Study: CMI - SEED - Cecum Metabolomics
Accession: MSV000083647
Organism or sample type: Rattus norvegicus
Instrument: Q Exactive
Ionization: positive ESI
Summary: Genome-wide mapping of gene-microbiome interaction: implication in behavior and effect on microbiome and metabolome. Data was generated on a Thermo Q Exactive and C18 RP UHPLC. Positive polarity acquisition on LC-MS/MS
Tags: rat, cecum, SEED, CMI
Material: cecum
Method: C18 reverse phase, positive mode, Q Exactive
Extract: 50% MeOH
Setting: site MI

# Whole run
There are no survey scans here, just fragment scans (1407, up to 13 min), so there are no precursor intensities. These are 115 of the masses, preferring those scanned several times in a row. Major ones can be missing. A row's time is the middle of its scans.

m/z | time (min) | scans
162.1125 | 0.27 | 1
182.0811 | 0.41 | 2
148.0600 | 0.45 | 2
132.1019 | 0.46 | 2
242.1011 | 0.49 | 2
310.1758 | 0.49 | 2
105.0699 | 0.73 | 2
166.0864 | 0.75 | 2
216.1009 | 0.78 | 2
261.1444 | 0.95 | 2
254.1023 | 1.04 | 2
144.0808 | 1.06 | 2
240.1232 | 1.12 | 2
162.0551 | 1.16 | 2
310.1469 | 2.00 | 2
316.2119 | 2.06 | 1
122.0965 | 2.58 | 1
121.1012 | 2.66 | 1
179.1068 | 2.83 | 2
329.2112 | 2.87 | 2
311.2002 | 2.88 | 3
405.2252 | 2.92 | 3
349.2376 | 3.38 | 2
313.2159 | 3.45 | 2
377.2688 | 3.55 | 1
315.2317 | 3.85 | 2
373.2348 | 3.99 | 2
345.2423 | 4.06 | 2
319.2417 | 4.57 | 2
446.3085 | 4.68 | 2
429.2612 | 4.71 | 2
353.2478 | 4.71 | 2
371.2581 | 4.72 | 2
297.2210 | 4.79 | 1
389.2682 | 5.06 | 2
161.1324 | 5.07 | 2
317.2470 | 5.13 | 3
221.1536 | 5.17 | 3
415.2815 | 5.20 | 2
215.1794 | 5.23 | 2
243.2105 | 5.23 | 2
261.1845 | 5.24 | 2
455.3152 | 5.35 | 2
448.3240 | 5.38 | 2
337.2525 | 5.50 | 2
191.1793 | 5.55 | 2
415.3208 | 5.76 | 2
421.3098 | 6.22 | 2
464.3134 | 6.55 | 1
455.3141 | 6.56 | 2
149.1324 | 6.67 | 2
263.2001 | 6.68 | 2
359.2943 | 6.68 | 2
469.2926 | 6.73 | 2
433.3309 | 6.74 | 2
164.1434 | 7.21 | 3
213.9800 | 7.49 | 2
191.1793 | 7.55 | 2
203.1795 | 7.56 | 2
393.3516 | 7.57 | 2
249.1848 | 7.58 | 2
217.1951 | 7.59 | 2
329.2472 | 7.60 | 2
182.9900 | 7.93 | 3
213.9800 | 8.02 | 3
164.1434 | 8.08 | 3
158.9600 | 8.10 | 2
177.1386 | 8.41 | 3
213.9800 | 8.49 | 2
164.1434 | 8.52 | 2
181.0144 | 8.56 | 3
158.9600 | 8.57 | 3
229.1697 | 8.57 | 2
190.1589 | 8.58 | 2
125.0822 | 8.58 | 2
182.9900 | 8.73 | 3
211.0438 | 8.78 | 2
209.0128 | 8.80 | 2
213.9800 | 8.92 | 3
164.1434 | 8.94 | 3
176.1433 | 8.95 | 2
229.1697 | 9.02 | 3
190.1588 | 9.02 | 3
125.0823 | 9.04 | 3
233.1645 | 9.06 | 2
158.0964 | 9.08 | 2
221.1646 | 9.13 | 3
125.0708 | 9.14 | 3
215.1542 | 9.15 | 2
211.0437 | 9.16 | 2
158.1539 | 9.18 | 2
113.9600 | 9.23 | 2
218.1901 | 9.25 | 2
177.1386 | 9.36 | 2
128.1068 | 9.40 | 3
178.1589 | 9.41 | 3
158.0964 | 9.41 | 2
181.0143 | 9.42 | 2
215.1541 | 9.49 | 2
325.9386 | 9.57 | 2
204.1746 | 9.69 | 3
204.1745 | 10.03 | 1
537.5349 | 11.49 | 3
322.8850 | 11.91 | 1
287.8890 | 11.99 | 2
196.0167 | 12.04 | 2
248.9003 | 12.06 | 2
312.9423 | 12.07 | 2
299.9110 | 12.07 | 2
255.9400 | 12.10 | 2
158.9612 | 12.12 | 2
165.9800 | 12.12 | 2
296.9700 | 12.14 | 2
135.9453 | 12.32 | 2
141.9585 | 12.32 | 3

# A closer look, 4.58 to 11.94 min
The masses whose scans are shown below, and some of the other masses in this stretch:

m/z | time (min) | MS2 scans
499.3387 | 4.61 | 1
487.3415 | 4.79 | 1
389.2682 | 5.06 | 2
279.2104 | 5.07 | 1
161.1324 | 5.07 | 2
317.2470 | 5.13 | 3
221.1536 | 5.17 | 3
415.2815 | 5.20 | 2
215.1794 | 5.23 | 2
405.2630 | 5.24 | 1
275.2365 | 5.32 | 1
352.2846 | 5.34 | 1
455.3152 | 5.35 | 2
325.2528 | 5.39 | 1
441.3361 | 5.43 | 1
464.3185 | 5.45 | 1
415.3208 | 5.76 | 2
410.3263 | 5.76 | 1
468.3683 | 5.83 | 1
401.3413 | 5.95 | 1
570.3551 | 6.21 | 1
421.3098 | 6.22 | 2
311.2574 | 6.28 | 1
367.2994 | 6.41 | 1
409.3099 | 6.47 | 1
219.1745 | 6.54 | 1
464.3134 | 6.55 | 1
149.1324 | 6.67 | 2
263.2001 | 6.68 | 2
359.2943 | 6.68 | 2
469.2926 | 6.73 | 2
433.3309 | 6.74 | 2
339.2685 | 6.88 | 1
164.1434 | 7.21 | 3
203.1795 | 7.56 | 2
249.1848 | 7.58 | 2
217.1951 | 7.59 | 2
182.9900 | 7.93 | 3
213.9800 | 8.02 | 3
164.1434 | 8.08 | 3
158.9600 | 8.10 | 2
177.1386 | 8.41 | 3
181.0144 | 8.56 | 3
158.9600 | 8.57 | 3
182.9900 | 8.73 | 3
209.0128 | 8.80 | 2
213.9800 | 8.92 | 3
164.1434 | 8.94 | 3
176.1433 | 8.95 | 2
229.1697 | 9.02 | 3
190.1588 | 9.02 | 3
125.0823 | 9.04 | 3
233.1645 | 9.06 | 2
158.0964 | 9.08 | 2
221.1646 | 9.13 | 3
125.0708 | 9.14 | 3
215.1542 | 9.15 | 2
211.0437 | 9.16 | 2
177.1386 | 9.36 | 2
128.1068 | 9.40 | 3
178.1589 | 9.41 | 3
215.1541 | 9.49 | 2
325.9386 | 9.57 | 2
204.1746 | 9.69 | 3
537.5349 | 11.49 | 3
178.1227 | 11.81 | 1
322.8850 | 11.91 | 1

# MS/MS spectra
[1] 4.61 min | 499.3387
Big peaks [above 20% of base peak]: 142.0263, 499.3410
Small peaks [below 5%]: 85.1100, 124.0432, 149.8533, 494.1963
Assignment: Candidate ion formulas, none certain: C24H52O8P+, score 0.08.

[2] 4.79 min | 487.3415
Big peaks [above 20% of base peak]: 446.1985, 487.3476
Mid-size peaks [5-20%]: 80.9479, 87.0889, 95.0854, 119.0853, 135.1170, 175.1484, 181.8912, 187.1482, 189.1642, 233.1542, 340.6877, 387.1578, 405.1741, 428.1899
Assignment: By mass alone: 135.1170 C10H15+, 119.0853 C9H11+, 95.0854 C7H11+.

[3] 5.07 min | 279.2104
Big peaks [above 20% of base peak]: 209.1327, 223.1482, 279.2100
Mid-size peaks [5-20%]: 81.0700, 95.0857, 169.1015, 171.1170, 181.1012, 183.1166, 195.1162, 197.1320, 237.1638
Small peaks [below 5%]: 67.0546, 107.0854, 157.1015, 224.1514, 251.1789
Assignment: Composition C21H27+; not identified further. This ion alone may not settle the call.
Peak assignments: 279.2100 = C21H27+ precursor; 251.1789 = C19H23+ (C2H4 lost); 237.1638 = C18H21+ (C3H6 lost); 223.1482 = C17H19+ (C4H8 lost); 209.1327 = C16H17+ (C5H10 lost); 197.1320 = C15H17+ (C6H10 lost); 195.1162 = C15H15+ (C6H12 lost); 183.1166 = C14H15+ (C7H12 lost); 181.1012 = C14H13+ (C7H14 lost); 171.1170 = C13H15+; 169.1015 = C13H13+; 157.1015 = C12H13+; 107.0854 = C8H11+; 95.0857 = C7H11+; 81.0700 = C6H9+; 67.0546 = C5H7+

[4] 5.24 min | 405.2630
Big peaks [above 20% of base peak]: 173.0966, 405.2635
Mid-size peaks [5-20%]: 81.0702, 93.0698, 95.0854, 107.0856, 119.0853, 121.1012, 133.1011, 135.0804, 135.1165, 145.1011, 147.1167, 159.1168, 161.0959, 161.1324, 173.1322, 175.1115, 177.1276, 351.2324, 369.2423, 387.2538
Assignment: Composition C24H37O5+; not identified further.
Peak assignments: 405.2635 = C24H37O5+ precursor; 387.2538 = C24H35O4+ (H2O lost); 369.2423 = C24H33O3+ (2 H2O lost); 351.2324 = C24H31O2+ (3 H2O lost); 177.1276 = C12H17O+; 175.1115 = C12H15O+; 173.1322 = C13H17+; 173.0966 = C12H13O+; 161.1324 = C12H17+; 161.0959 = C11H13O+; 159.1168 = C12H15+; 147.1167 = C11H15+; 145.1011 = C11H13+; 135.1165 = C10H15+; 135.0804 = C9H11O+; 133.1011 = C10H13+; 121.1012 = C9H13+; 119.0853 = C9H11+; 107.0856 = C8H11+; 95.0854 = C7H11+; 93.0698 = C7H9+; 81.0702 = C6H9+

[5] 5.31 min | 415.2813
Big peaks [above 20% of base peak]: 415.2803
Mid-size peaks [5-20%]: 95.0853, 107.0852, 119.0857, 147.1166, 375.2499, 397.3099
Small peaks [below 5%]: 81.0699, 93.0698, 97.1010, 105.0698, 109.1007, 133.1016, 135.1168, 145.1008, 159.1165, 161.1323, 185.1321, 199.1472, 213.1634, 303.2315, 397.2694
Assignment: Ion C24H40NaO4+, likely [M+Na]+ of C24H40O4; structure open.
Peak assignments: 415.2803 = C24H40NaO4+ precursor; 375.2499 = C21H36NaO4+ (C3H4 lost); 303.2315 = C20H31O2+; 213.1634 = C16H21+; 199.1472 = C15H19+; 185.1321 = C14H17+; 161.1323 = C12H17+; 159.1165 = C12H15+; 147.1166 = C11H15+; 145.1008 = C11H13+; 135.1168 = C10H15+; 133.1016 = C10H13+; 119.0857 = C9H11+; 109.1007 = C8H13+; 107.0852 = C8H11+; 105.0698 = C8H9+; 97.1010 = C7H13+; 95.0853 = C7H11+; 93.0698 = C7H9+; 81.0699 = C6H9+
Chance of each structure for C24H40O4 [M+Na]+: 6% 3-keto Petromyzonol, CC(CCCO)C1CCC2C3C(O)CC4CC(=O)CCC4(C)C3CC(O)C12C; 5% Deoxycholic acid, CC(CCC(=O)O)C1CCC2C3CCC4CC(O)CCC4(C)C3CC(O)C12C; 3% CC(CCC(=O)O)C1CCC2C3CCC4CC(O)CCC4(C)C3C(O)CC12C; 86% something else

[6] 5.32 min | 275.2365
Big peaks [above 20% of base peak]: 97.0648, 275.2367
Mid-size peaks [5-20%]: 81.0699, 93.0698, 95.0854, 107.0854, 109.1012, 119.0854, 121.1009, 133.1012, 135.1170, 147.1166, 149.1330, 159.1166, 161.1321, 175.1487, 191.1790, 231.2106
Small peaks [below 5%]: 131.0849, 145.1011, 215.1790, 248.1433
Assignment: Composition C19H31O+; not identified further. Likely class: Steroids and steroid derivatives.
Peak assignments: 275.2367 = C19H31O+ precursor; 231.2106 = C17H27+ (C2H4O lost); 215.1790 = C16H23+ (C3H8O lost); 191.1790 = C14H23+ (C5H8O lost); 175.1487 = C13H19+; 161.1321 = C12H17+; 159.1166 = C12H15+; 149.1330 = C11H17+; 147.1166 = C11H15+; 145.1011 = C11H13+; 135.1170 = C10H15+; 133.1012 = C10H13+; 131.0849 = C10H11+; 121.1009 = C9H13+; 119.0854 = C9H11+; 109.1012 = C8H13+; 107.0854 = C8H11+; 97.0648 = C6H9O+; 95.0854 = C7H11+; 93.0698 = C7H9+; 81.0699 = C6H9+

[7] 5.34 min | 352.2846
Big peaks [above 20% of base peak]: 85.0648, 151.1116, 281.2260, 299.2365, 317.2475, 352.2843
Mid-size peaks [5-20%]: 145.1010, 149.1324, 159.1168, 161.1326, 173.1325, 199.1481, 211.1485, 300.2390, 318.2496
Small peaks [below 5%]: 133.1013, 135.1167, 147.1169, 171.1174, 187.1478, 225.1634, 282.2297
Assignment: Composition C21H38NO3+; not identified further.
Peak assignments: 352.2843 = C21H38NO3+ precursor; 317.2475 = C21H33O2+ (H2O + NH3 lost); 299.2365 = C21H31O+ (2 H2O + NH3 lost); 281.2260 = C21H29+; 187.1478 = C14H19+; 173.1325 = C13H17+; 171.1174 = C13H15+; 161.1326 = C12H17+; 159.1168 = C12H15+; 151.1116 = C10H15O+; 149.1324 = C11H17+; 147.1169 = C11H15+; 145.1010 = C11H13+; 135.1167 = C10H15+; 133.1013 = C10H13+; 85.0648 = C5H9O+

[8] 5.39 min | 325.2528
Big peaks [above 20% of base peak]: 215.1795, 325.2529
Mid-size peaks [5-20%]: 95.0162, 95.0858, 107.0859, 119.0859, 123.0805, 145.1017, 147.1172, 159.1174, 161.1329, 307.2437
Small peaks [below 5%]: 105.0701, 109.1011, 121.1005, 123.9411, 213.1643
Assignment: Composition C23H33O+; not identified further.
Peak assignments: 325.2529 = C23H33O+ precursor; 215.1795 = C16H23+; 213.1643 = C16H21+; 161.1329 = C12H17+; 159.1174 = C12H15+; 147.1172 = C11H15+; 145.1017 = C11H13+; 123.0805 = C8H11O+; 121.1005 = C9H13+; 119.0859 = C9H11+; 109.1011 = C8H13+; 107.0859 = C8H11+; 105.0701 = C8H9+; 95.0858 = C7H11+

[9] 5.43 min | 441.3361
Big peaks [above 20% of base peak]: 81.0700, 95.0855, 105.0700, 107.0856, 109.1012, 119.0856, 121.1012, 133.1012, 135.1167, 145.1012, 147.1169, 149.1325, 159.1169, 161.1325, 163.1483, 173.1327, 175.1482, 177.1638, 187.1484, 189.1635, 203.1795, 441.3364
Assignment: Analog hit: Obeticholic acid | CCC1C(O)C2C3CCC(C(C)CCC(=O)O)C3(C)CCC2C2(C)CCC(O)CC12 | [M+H-2H2O]+ | delta +56.0262 | +C3H4O. (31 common, 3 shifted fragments) That gives C29H45O3+. The link is tentative.
Peak assignments: 441.3364 = C29H45O3+ precursor; 203.1795 = C15H23+; 189.1635 = C14H21+; 187.1484 = C14H19+; 177.1638 = C13H21+; 175.1482 = C13H19+; 173.1327 = C13H17+; 163.1483 = C12H19+; 161.1325 = C12H17+; 159.1169 = C12H15+; 149.1325 = C11H17+; 147.1169 = C11H15+; 145.1012 = C11H13+; 135.1167 = C10H15+; 133.1012 = C10H13+; 121.1012 = C9H13+; 119.0856 = C9H11+; 109.1012 = C8H13+; 107.0856 = C8H11+; 105.0700 = C8H9+; 95.0855 = C7H11+; 81.0700 = C6H9+

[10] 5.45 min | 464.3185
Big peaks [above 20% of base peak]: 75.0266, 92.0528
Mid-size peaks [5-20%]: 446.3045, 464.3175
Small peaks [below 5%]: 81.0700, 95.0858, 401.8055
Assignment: Ion C27H46NO3S+, likely [M+H]+ of C27H45NO3S; structure open.
Peak assignments: 464.3175 = C27H46NO3S+ precursor; 95.0858 = C7H11+; 92.0528 = C3H10NS+; 81.0700 = C6H9+; 75.0266 = C3H7S+
Chance of each structure for C27H45NO3S [M+H]+: 15% CSCCNC(=O)CCC(C)C1CCC2C3C(=O)CC4CC(O)CCC4(C)C3CCC12C (in silico); 85% something else

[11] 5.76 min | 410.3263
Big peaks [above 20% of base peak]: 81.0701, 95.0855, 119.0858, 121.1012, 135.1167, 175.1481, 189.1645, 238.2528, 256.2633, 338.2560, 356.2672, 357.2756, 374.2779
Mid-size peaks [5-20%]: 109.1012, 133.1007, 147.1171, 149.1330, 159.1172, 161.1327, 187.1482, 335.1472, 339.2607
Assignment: Composition C24H44NO4+; not identified further.
Peak assignments: 256.2633 = C16H34NO+; 238.2528 = C16H32N+; 189.1645 = C14H21+; 187.1482 = C14H19+; 175.1481 = C13H19+; 161.1327 = C12H17+; 159.1172 = C12H15+; 149.1330 = C11H17+; 147.1171 = C11H15+; 135.1167 = C10H15+; 133.1007 = C10H13+; 121.1012 = C9H13+; 119.0858 = C9H11+; 109.1012 = C8H13+; 95.0855 = C7H11+; 81.0701 = C6H9+

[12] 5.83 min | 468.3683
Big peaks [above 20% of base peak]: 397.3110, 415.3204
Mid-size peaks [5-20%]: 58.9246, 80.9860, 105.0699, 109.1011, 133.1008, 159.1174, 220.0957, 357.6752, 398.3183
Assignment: Composition C27H50NO5+; not identified further. Likely class: Steroids and steroid derivatives.
Peak assignments: 415.3204 = C27H43O3+ (2 H2O + NH3 lost); 398.3183 = C27H42O2+•; 397.3110 = C27H41O2+; 159.1174 = C12H15+; 133.1008 = C10H13+; 109.1011 = C8H13+; 105.0699 = C8H9+

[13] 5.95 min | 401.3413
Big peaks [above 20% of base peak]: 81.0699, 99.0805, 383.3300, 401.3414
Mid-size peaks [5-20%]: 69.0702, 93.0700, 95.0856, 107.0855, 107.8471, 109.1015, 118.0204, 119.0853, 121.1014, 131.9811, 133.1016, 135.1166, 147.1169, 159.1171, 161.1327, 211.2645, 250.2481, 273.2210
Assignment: Composition C27H45O2+; not identified further. Likely class: Steroids and steroid derivatives.
Peak assignments: 401.3414 = C27H45O2+ precursor; 383.3300 = C27H43O+ (H2O lost); 273.2210 = C19H29O+; 161.1327 = C12H17+; 159.1171 = C12H15+; 147.1169 = C11H15+; 135.1166 = C10H15+; 133.1016 = C10H13+; 121.1014 = C9H13+; 119.0853 = C9H11+; 109.1015 = C8H13+; 107.0855 = C8H11+; 99.0805 = C6H11O+; 95.0856 = C7H11+; 93.0700 = C7H9+; 81.0699 = C6H9+; 69.0702 = C5H9+
Chance of each structure for C27H44O2 [M+H]+: 5% CC(C1CCC(C)(C)O1)C1CCC2C3CC=C4CC(O)CCC4(C)C3CCC12C (in silico); 5% CC(C)=CCC(O)C(C)C1CCC2C3CC=C4CC(O)CCC4(C)C3CCC12C; 90% something else

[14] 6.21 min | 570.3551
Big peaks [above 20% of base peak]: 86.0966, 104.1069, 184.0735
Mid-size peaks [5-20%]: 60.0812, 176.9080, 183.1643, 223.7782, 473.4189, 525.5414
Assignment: [M+H]+ of LPC 22:5, C30H52NO7P (rule-based lipid annotation).
Peak assignments: 184.0735 = C5H15NO4P+; 104.1069 = C5H14NO+; 86.0966 = C5H12N+; 60.0812 = C3H10N+

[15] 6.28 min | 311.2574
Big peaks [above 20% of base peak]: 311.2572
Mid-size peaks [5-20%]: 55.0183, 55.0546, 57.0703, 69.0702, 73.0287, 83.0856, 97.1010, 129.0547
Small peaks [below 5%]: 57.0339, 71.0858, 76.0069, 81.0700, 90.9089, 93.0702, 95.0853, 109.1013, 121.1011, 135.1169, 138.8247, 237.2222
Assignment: Composition C19H35O3+; not identified further.
Peak assignments: 311.2572 = C19H35O3+ precursor; 237.2222 = C16H29O+ (C3H6O2 lost); 135.1169 = C10H15+; 129.0547 = C6H9O3+; 121.1011 = C9H13+; 109.1013 = C8H13+; 97.1010 = C7H13+; 95.0853 = C7H11+; 93.0702 = C7H9+; 83.0856 = C6H11+; 81.0700 = C6H9+; 73.0287 = C3H5O2+; 71.0858 = C5H11+; 69.0702 = C5H9+; 57.0703 = C4H9+; 57.0339 = C3H5O+; 55.0546 = C4H7+; 55.0183 = C3H3O+

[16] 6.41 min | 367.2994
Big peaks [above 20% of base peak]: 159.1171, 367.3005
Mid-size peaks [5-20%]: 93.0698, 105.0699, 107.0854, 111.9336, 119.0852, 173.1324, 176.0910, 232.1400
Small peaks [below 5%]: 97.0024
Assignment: Best ion formula, uncertain: C26H39O+. This ion alone may not settle the call.
Peak assignments: 367.3005 = C26H39O+ precursor; 173.1324 = C13H17+; 159.1171 = C12H15+; 119.0852 = C9H11+; 107.0854 = C8H11+; 105.0699 = C8H9+; 93.0698 = C7H9+

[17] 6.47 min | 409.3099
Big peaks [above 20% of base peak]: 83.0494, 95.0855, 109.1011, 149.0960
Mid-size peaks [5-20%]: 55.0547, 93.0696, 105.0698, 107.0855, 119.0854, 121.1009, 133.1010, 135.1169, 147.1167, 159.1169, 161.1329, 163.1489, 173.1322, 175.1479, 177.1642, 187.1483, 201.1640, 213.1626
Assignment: Best ion formula, uncertain: C28H41O2+.
Peak assignments: 201.1640 = C15H21+; 187.1483 = C14H19+; 177.1642 = C13H21+; 175.1479 = C13H19+; 173.1322 = C13H17+; 163.1489 = C12H19+; 161.1329 = C12H17+; 159.1169 = C12H15+; 149.0960 = C10H13O+; 147.1167 = C11H15+; 135.1169 = C10H15+; 133.1010 = C10H13+; 121.1009 = C9H13+; 119.0854 = C9H11+; 109.1011 = C8H13+; 107.0855 = C8H11+; 105.0698 = C8H9+; 95.0855 = C7H11+; 93.0696 = C7H9+; 83.0494 = C5H7O+; 55.0547 = C4H7+

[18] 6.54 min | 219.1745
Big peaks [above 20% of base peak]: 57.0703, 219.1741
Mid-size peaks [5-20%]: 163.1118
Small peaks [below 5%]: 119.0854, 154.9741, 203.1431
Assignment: Ion C15H23O+, likely [M+H]+ of C15H22O; structure open.
Peak assignments: 219.1741 = C15H23O+ precursor; 203.1431 = C14H19O+ (CH4 lost); 163.1118 = C11H15O+ (C4H8 lost); 119.0854 = C9H11+; 57.0703 = C4H9+
Chance of each structure: 35% 3,5-Di-tert-butylbenzaldehyde, CC(C)(C)c1cc(C=O)cc(C(C)(C)C)c1 as [M+H]+; 8% 3,5-Di-tert-butyl-4-hydroxybenzyl alcohol, CC(C)(C)c1cc(CO)cc(C(C)(C)C)c1O as [M+H-H2O]+; 57% something else

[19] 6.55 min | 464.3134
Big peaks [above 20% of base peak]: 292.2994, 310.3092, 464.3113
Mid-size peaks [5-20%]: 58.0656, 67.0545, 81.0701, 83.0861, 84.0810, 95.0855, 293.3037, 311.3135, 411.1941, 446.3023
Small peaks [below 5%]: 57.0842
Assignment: Ion C23H47NO6P+, likely [M+H]+ of C23H46NO6P; structure open.
Peak assignments: 464.3113 = C23H47NO6P+ precursor; 446.3023 = C23H45NO5P+ (H2O lost); 292.2994 = C20H38N+; 95.0855 = C7H11+; 84.0810 = C5H10N+; 83.0861 = C6H11+; 81.0701 = C6H9+; 67.0545 = C5H7+; 58.0656 = C3H8N+
Chance of each structure for C23H46NO6P [M+H]+: 13% CCCCCC=CCC=CCCCCCCCCNCCOP(=O)(O)OCC(O)CO (in silico); 87% something else

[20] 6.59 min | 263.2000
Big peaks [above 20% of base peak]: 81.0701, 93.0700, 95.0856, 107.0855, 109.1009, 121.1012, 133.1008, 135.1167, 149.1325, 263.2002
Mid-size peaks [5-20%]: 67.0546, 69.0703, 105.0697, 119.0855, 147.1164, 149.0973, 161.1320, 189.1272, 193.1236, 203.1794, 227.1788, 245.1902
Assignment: Composition C17H27O2+; not identified further.
Peak assignments: 263.2002 = C17H27O2+ precursor; 245.1902 = C17H25O+ (H2O lost); 227.1788 = C17H23+ (2 H2O lost); 203.1794 = C15H23+ (C2H4O2 lost); 189.1272 = C13H17O+ (C4H10O lost); 161.1320 = C12H17+; 149.1325 = C11H17+; 147.1164 = C11H15+; 135.1167 = C10H15+; 133.1008 = C10H13+; 121.1012 = C9H13+; 119.0855 = C9H11+; 109.1009 = C8H13+; 107.0855 = C8H11+; 105.0697 = C8H9+; 95.0856 = C7H11+; 93.0700 = C7H9+; 81.0701 = C6H9+; 69.0703 = C5H9+; 67.0546 = C5H7+

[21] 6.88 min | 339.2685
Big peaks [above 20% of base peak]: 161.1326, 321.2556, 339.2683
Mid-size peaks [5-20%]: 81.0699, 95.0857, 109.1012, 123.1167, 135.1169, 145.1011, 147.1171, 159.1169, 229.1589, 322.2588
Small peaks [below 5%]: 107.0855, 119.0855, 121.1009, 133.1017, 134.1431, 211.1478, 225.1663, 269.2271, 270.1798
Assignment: Composition C24H35O+; not identified further.
Peak assignments: 339.2683 = C24H35O+ precursor; 269.2271 = C20H29+ (C4H6O lost); 229.1589 = C16H21O+; 211.1478 = C16H19+; 161.1326 = C12H17+; 159.1169 = C12H15+; 147.1171 = C11H15+; 145.1011 = C11H13+; 135.1169 = C10H15+; 133.1017 = C10H13+; 123.1167 = C9H15+; 121.1009 = C9H13+; 119.0855 = C9H11+; 109.1012 = C8H13+; 107.0855 = C8H11+; 95.0857 = C7H11+; 81.0699 = C6H9+

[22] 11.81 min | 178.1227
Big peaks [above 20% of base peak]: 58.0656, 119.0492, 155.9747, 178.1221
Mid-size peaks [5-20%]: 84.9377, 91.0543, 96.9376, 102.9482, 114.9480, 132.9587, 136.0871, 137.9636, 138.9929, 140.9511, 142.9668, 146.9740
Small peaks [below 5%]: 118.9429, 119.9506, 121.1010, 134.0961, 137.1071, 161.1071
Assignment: Composition C11H16NO+; not identified further. This scan alone may not settle the call.

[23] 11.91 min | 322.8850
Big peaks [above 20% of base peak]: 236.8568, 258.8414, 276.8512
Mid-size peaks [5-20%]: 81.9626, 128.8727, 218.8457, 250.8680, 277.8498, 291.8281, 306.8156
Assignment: Reads as inorganic or metal-containing ion.

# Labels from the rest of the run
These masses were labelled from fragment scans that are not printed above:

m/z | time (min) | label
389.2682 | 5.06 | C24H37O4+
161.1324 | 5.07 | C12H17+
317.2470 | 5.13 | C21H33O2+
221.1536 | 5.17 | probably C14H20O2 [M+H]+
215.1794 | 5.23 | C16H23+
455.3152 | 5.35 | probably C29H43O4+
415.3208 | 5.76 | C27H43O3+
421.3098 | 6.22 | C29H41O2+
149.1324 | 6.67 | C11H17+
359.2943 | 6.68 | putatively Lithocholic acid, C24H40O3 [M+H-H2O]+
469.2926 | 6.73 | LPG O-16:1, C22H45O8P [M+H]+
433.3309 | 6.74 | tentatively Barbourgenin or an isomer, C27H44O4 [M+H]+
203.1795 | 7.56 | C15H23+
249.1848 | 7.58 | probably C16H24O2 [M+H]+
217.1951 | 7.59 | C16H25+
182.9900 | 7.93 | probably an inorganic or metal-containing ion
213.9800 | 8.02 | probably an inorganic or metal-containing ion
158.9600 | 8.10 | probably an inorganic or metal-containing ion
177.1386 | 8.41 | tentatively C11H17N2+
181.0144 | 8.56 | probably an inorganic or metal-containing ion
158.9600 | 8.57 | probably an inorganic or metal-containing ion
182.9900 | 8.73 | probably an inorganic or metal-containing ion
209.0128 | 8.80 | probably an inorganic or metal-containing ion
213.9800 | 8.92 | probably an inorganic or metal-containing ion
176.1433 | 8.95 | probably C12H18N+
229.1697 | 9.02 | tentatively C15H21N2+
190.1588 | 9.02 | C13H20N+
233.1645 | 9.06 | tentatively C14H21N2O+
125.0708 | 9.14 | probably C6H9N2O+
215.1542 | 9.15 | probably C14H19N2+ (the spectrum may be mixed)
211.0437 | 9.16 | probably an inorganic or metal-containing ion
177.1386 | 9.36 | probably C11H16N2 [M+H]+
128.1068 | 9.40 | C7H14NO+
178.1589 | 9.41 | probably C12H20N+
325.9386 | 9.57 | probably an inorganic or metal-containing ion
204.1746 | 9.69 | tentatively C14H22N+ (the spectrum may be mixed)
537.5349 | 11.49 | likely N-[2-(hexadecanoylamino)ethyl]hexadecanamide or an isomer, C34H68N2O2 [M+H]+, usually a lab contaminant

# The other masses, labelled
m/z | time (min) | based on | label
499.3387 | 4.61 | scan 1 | no label
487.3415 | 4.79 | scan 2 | no label
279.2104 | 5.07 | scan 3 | probably C21H27+
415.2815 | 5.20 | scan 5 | probably C24H40O4 [M+Na]+
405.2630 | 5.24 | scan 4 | C24H37O5+
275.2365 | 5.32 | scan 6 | C19H31O+
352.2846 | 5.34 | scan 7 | C21H38NO3+
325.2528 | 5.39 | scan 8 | C23H33O+
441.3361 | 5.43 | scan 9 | C29H45O3+
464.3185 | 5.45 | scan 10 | probably C27H45NO3S [M+H]+
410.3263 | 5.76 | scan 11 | C24H44NO4+
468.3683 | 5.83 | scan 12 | C27H50NO5+
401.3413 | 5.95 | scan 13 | C27H45O2+
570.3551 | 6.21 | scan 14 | LPC 22:5, C30H52NO7P [M+H]+
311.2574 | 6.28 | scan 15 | C19H35O3+
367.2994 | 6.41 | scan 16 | tentatively C26H39O+
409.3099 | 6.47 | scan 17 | tentatively C28H41O2+
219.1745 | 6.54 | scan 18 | probably C15H22O [M+H]+
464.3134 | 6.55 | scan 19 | probably C23H46NO6P [M+H]+
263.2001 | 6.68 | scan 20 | C17H27O2+
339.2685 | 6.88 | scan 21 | C24H35O+
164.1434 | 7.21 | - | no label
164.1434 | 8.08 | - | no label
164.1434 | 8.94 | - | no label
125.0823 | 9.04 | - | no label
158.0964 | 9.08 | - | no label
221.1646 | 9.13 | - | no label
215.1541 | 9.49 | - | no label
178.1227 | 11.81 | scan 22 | probably C11H16NO+
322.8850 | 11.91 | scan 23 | probably an inorganic or metal-containing ion